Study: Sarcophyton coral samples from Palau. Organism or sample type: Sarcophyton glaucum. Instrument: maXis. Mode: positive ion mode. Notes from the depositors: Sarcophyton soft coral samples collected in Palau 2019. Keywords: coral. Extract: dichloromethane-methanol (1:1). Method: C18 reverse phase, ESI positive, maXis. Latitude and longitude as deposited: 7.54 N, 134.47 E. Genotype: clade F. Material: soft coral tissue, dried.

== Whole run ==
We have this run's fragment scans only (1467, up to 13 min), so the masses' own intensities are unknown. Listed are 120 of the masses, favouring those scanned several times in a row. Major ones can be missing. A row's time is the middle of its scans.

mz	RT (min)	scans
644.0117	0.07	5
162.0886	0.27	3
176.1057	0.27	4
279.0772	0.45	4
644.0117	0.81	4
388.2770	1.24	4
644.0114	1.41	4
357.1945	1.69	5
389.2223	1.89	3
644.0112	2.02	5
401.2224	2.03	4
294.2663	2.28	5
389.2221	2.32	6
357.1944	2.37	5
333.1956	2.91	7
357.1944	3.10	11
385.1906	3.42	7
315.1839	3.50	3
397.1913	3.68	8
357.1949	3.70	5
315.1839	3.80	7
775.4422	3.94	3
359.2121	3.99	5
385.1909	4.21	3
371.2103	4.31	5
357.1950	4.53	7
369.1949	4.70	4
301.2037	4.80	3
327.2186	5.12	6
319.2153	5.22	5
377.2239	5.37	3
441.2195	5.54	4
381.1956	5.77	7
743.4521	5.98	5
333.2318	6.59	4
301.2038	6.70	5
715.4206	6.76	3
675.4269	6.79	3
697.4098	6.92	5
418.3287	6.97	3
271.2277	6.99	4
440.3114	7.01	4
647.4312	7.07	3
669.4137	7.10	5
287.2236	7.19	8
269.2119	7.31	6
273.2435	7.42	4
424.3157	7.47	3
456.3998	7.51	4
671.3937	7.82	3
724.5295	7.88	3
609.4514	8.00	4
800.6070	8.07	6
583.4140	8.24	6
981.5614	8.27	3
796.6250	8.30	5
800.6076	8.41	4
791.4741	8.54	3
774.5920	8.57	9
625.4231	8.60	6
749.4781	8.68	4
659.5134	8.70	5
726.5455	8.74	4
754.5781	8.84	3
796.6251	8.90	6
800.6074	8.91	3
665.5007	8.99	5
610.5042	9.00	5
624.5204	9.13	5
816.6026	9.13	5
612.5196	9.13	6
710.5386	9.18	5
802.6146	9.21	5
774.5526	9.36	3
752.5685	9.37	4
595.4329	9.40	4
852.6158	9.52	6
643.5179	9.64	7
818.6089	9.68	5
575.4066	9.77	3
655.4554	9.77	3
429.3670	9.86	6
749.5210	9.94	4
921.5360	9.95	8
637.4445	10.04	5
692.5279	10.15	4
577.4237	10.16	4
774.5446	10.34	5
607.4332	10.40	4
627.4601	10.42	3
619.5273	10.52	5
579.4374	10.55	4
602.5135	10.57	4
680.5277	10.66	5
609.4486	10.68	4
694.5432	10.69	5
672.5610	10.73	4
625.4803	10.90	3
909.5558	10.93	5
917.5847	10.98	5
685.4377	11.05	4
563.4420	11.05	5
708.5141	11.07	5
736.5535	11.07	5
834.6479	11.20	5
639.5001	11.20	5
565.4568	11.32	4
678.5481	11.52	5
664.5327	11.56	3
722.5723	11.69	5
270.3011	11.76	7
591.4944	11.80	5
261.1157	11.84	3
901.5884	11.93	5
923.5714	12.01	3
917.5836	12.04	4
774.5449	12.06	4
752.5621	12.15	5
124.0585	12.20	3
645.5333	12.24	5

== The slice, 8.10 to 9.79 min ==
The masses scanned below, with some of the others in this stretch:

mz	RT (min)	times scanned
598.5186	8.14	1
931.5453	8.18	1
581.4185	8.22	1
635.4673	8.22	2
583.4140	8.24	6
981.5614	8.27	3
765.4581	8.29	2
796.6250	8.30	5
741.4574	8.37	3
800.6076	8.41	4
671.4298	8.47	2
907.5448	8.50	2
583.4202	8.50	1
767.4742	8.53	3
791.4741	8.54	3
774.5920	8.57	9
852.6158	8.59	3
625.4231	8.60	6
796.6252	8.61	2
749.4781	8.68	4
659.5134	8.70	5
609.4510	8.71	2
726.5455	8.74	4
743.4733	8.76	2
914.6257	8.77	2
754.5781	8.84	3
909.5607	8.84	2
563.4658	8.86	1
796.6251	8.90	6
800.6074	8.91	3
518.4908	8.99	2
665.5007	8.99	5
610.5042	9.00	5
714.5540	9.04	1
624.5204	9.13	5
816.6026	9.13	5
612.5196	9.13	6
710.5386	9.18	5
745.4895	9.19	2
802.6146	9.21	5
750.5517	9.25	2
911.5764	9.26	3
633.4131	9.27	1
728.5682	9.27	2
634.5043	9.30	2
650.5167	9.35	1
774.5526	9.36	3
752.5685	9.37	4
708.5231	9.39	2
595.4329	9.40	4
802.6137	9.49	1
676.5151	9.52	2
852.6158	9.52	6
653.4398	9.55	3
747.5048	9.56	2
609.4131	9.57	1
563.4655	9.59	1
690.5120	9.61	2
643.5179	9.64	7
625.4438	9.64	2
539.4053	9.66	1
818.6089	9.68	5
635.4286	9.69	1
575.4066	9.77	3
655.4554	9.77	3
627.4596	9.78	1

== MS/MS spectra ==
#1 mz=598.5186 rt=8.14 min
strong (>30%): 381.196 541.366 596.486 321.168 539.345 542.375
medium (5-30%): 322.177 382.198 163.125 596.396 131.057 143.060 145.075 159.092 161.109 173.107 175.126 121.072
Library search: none. No formula scored well. Fragments with one fitting formula: 173.107 C11H13N2+, 159.092 C10H11N2+, 143.060 C9H7N2+.

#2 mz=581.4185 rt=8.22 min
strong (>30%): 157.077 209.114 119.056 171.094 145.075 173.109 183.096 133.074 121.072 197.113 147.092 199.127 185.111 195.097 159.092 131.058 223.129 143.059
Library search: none. No formula scored well. Fragments with one fitting formula: 159.092 C10H11N2+, 157.077 C10H9N2+, 147.092 C9H11N2+. Often a marker: 159.092 (tryptophan immonium); isomers are possible.

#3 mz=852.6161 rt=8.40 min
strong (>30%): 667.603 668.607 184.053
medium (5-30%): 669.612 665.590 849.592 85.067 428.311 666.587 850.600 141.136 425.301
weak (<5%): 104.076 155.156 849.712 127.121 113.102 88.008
Ion formula probably C48H87NO9P+.
Peak assignments:
- m/z 667.603 C45H79O3+ (loss of C3H8NO6P)

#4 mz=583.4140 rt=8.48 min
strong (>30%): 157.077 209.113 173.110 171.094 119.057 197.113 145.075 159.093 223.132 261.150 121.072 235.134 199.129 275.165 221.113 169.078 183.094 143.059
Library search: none. No formula scored well.

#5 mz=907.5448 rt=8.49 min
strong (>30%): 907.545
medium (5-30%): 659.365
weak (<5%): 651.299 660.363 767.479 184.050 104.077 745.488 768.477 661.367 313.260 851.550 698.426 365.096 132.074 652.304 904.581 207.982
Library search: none. No formula scored well. Losses from the precursor: C6H10O5 to 745.488.

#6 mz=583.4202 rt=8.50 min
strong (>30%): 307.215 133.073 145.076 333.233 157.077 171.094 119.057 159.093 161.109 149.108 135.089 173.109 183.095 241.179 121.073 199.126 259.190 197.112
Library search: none. No formula scored well. Fragments with one fitting formula: 149.108 C9H13N2+, 145.076 C9H9N2+.

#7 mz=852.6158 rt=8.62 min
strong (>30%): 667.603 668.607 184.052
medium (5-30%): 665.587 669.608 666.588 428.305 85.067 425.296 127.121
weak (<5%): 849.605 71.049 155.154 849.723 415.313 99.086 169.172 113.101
Ion formula probably C48H87NO9P+.
Peak assignments:
- m/z 71.049 C4H7O+
- m/z 667.603 C45H79O3+ (loss of C3H8NO6P)

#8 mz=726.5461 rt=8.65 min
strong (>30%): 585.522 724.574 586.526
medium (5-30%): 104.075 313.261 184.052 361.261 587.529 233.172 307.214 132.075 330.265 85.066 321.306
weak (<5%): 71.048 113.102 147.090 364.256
Tentatively the lipid LPE 36:4 (C41H76NO7P, [M+H]+). This scan alone may not settle the call.
Peak assignments:
- m/z 361.261 C22H35NO3+•
- m/z 585.522 C39H69O3+ (loss of C2H8NO4P)

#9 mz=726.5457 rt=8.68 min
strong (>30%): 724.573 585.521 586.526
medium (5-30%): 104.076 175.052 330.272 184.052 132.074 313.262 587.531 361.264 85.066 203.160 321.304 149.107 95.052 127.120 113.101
Ion formula probably C41H77NO7P+. This scan alone may not settle the call.

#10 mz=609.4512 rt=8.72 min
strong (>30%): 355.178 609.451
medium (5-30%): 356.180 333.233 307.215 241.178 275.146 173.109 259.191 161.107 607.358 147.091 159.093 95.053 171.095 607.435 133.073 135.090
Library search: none. No formula scored well. Fragments with one fitting formula: 161.107 C10H13N2+.

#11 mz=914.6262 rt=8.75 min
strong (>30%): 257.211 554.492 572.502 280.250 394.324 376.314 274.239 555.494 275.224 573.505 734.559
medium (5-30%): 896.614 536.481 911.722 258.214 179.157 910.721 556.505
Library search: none. No formula scored well. Losses from the precursor: H2O to 896.614.

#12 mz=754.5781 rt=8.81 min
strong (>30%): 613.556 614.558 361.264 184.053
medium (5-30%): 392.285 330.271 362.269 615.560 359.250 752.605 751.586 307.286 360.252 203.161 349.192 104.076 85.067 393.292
Ion formula probably C43H81NO7P+.
Peak assignments:
- m/z 349.192 C20H30O3P+
- m/z 613.556 C41H73O3+ (loss of C2H8NO4P)

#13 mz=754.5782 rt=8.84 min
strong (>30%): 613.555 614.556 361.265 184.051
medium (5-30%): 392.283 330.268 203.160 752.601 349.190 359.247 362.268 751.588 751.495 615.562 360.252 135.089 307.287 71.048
Ion formula probably C43H81NO7P+.
Peak assignments:
- m/z 71.048 C4H7O+
- m/z 360.252 C22H34NO3+
- m/z 613.555 C41H73O3+ (loss of C2H8NO4P)

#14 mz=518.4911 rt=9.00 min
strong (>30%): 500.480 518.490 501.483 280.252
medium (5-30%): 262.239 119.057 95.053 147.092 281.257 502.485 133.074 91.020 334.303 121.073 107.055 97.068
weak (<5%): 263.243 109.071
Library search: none. No formula scored well. Losses from the precursor: H2O to 500.480. Fragments with one fitting formula: 147.092 C9H11N2+.

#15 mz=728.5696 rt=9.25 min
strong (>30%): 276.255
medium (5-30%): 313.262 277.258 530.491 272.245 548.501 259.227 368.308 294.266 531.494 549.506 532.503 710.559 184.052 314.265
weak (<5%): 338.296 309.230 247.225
Ion formula probably C41H78NO9+. This scan alone may not settle the call.

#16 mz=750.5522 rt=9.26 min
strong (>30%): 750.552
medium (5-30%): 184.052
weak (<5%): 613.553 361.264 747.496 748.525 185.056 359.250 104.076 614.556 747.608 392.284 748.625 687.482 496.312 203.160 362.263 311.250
Probably HexCer 35:2;O3, C41H77NO9, as [M+Na]+. Another ion of the same compound would help confirm this.
Peak assignments:
- m/z 184.052 C12H8O2+•
- m/z 613.553 C39H74NaO3+ (loss of C2H3NO6)
- m/z 750.552 precursor

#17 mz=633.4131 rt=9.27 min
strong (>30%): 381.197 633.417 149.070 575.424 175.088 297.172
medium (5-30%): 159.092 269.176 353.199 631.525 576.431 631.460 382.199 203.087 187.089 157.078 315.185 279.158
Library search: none. No formula scored well. Fragments with one fitting formula: 159.092 C10H11N2+. Often a marker: 159.092 (tryptophan immonium); isomers are possible.

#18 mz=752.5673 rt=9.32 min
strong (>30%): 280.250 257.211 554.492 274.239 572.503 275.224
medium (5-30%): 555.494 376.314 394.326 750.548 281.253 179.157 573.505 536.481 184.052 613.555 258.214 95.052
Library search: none. No formula scored well. Losses from the precursor: C6H12O6 to 572.503.

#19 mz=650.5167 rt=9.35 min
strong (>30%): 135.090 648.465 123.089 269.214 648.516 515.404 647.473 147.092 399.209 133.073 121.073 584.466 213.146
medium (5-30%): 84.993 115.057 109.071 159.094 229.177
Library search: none. No formula scored well. Fragments with one fitting formula: 147.092 C9H11N2+.

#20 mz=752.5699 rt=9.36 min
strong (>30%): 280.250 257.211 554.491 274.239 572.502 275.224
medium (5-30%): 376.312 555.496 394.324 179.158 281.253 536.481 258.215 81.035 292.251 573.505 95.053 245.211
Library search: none. No formula scored well.

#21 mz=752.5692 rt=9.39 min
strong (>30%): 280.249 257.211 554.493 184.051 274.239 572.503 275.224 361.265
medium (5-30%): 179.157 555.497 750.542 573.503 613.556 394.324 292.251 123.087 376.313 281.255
Ion formula probably C43H78NO9+.
Peak assignments:
- m/z 184.051 C12H8O2+•
- m/z 257.211 C15H29O3+
- m/z 275.224 C18H29NO+•
- m/z 376.313 C28H40+•
- m/z 394.324 C28H42O+•
- m/z 554.493 C37H64NO2+ (loss of C6H14O7)
- m/z 555.497 C34H67O5+ (loss of C9H11NO4)
- m/z 572.503 C37H66NO3+ (loss of C6H12O6)
- m/z 573.503 C41H65O+
- m/z 613.556 C41H73O3+ (loss of C2H5NO6)

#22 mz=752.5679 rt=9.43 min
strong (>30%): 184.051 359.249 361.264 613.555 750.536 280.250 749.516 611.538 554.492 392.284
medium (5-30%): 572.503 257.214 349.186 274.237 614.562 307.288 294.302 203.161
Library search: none. No formula scored well. Losses from the precursor: C6H12O6 to 572.503.

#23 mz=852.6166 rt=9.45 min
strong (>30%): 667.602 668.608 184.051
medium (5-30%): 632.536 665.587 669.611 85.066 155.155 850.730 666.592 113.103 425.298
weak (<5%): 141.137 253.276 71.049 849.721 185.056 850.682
Ion formula probably C48H87NO9P+.
Peak assignments:
- m/z 71.049 C4H7O+
- m/z 632.536 C36H75NO5P+
- m/z 665.587 C45H77O3+ (loss of C3H10NO6P)
- m/z 667.602 C45H79O3+ (loss of C3H8NO6P)
- m/z 668.608 C45H80O3+•

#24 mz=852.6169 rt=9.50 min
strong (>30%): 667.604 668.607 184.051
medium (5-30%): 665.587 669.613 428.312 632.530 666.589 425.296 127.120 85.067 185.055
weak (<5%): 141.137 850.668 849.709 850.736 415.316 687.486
Ion formula probably C48H87NO9P+.
Peak assignments:
- m/z 428.312 C20H47NO6P+
- m/z 667.604 C45H79O3+ (loss of C3H8NO6P)

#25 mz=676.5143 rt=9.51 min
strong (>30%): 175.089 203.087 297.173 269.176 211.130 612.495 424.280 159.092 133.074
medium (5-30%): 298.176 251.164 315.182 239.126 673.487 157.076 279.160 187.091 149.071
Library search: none. No formula scored well. Losses from the precursor: CH2O2 + H2O to 612.495. Fragments with one fitting formula: 157.076 C10H9N2+.

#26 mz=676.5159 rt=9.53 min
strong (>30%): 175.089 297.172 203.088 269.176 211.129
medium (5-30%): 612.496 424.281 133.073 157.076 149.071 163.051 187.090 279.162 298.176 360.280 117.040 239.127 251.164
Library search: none. No formula scored well. Fragments with one fitting formula: 157.076 C10H9N2+.

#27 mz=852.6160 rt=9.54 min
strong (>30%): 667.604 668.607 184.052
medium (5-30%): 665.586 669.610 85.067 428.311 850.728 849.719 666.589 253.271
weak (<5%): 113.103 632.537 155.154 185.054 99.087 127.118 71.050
Ion formula probably C48H87NO9P+.
Peak assignments:
- m/z 632.537 C36H75NO5P+
- m/z 667.604 C45H79O3+ (loss of C3H8NO6P)

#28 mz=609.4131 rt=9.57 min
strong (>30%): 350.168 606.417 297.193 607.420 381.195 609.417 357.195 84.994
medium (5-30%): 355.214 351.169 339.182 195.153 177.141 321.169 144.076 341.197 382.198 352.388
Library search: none. No formula scored well. Fragments with one fitting formula: 144.076 C5H10N3O2+.

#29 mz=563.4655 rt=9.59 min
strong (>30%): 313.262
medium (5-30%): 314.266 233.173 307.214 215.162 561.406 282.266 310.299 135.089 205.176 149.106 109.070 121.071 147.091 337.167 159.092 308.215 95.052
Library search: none. Tentative formulas, best first: C30H63N2O7+, score 0.27. Fragments with one fitting formula: 159.092 C10H11N2+, 147.091 C9H11N2+.

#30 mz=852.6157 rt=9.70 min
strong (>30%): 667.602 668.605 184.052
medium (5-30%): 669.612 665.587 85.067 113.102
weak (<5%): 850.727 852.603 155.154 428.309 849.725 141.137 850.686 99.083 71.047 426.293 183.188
Ion formula probably C48H87NO9P+.
Peak assignments:
- m/z 665.587 C45H77O3+ (loss of C3H10NO6P)
- m/z 667.602 C45H79O3+ (loss of C3H8NO6P)
- m/z 852.603 precursor

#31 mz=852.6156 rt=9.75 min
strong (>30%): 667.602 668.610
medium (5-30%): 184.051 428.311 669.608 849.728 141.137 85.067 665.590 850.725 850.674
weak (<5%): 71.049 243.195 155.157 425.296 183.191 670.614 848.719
Ion formula probably C48H87NO9P+.
Peak assignments:
- m/z 71.049 C4H7O+
- m/z 243.195 C14H27O3+
- m/z 667.602 C45H79O3+ (loss of C3H8NO6P)
- m/z 668.610 C41H83NO3P+ (loss of C7H4O6)

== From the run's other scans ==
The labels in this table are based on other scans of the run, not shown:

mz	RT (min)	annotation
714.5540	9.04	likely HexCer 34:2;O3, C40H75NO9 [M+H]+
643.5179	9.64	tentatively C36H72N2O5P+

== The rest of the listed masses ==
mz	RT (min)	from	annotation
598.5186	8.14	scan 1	unlabelled
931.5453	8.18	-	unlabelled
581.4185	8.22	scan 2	unlabelled
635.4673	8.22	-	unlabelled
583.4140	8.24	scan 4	unlabelled
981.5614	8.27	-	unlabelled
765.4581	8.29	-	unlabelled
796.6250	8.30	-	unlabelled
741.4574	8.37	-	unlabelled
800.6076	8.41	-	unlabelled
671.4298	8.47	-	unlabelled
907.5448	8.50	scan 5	unlabelled
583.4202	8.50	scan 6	unlabelled
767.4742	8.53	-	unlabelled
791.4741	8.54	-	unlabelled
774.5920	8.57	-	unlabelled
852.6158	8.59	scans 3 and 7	tentatively C48H87NO9P+
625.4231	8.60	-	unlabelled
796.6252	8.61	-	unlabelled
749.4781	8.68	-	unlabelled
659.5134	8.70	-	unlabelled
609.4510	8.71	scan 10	unlabelled
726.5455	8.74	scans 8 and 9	tentatively LPE 36:4, C41H76NO7P [M+H]+
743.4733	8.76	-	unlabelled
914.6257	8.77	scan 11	unlabelled
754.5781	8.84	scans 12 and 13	tentatively C43H81NO7P+
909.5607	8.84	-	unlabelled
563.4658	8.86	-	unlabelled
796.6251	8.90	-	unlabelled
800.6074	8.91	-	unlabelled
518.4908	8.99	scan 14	unlabelled
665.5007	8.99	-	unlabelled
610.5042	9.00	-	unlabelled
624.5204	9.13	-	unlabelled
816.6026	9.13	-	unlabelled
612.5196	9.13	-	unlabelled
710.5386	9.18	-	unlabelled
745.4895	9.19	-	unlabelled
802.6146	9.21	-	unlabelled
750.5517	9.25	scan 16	likely HexCer 35:2;O3, C41H77NO9 [M+Na]+
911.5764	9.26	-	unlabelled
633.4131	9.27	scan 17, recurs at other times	unlabelled (perhaps background, or a peak's tail)
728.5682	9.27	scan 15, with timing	probably [M+H]+ of the molecule that gives 750.5517 (likely HexCer 35:2;O3)
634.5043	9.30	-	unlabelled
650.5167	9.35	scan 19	unlabelled
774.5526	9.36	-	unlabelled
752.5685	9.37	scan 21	tentatively C43H78NO9+
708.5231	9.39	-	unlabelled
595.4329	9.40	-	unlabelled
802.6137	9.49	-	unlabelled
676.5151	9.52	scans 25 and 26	unlabelled
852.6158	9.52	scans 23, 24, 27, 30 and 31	tentatively C48H87NO9P+
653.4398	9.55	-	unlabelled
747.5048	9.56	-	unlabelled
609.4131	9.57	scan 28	unlabelled
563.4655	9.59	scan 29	unlabelled
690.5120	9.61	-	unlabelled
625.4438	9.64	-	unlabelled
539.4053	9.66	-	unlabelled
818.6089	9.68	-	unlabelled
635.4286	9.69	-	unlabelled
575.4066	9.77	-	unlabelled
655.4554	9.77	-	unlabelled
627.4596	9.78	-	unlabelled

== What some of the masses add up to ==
- At 9.25 min, 2 masses probably come from one molecule, likely HexCer 35:2;O3 (C41H77NO9): 750.5517 [M+Na]+ and 728.5682 [M+H]+.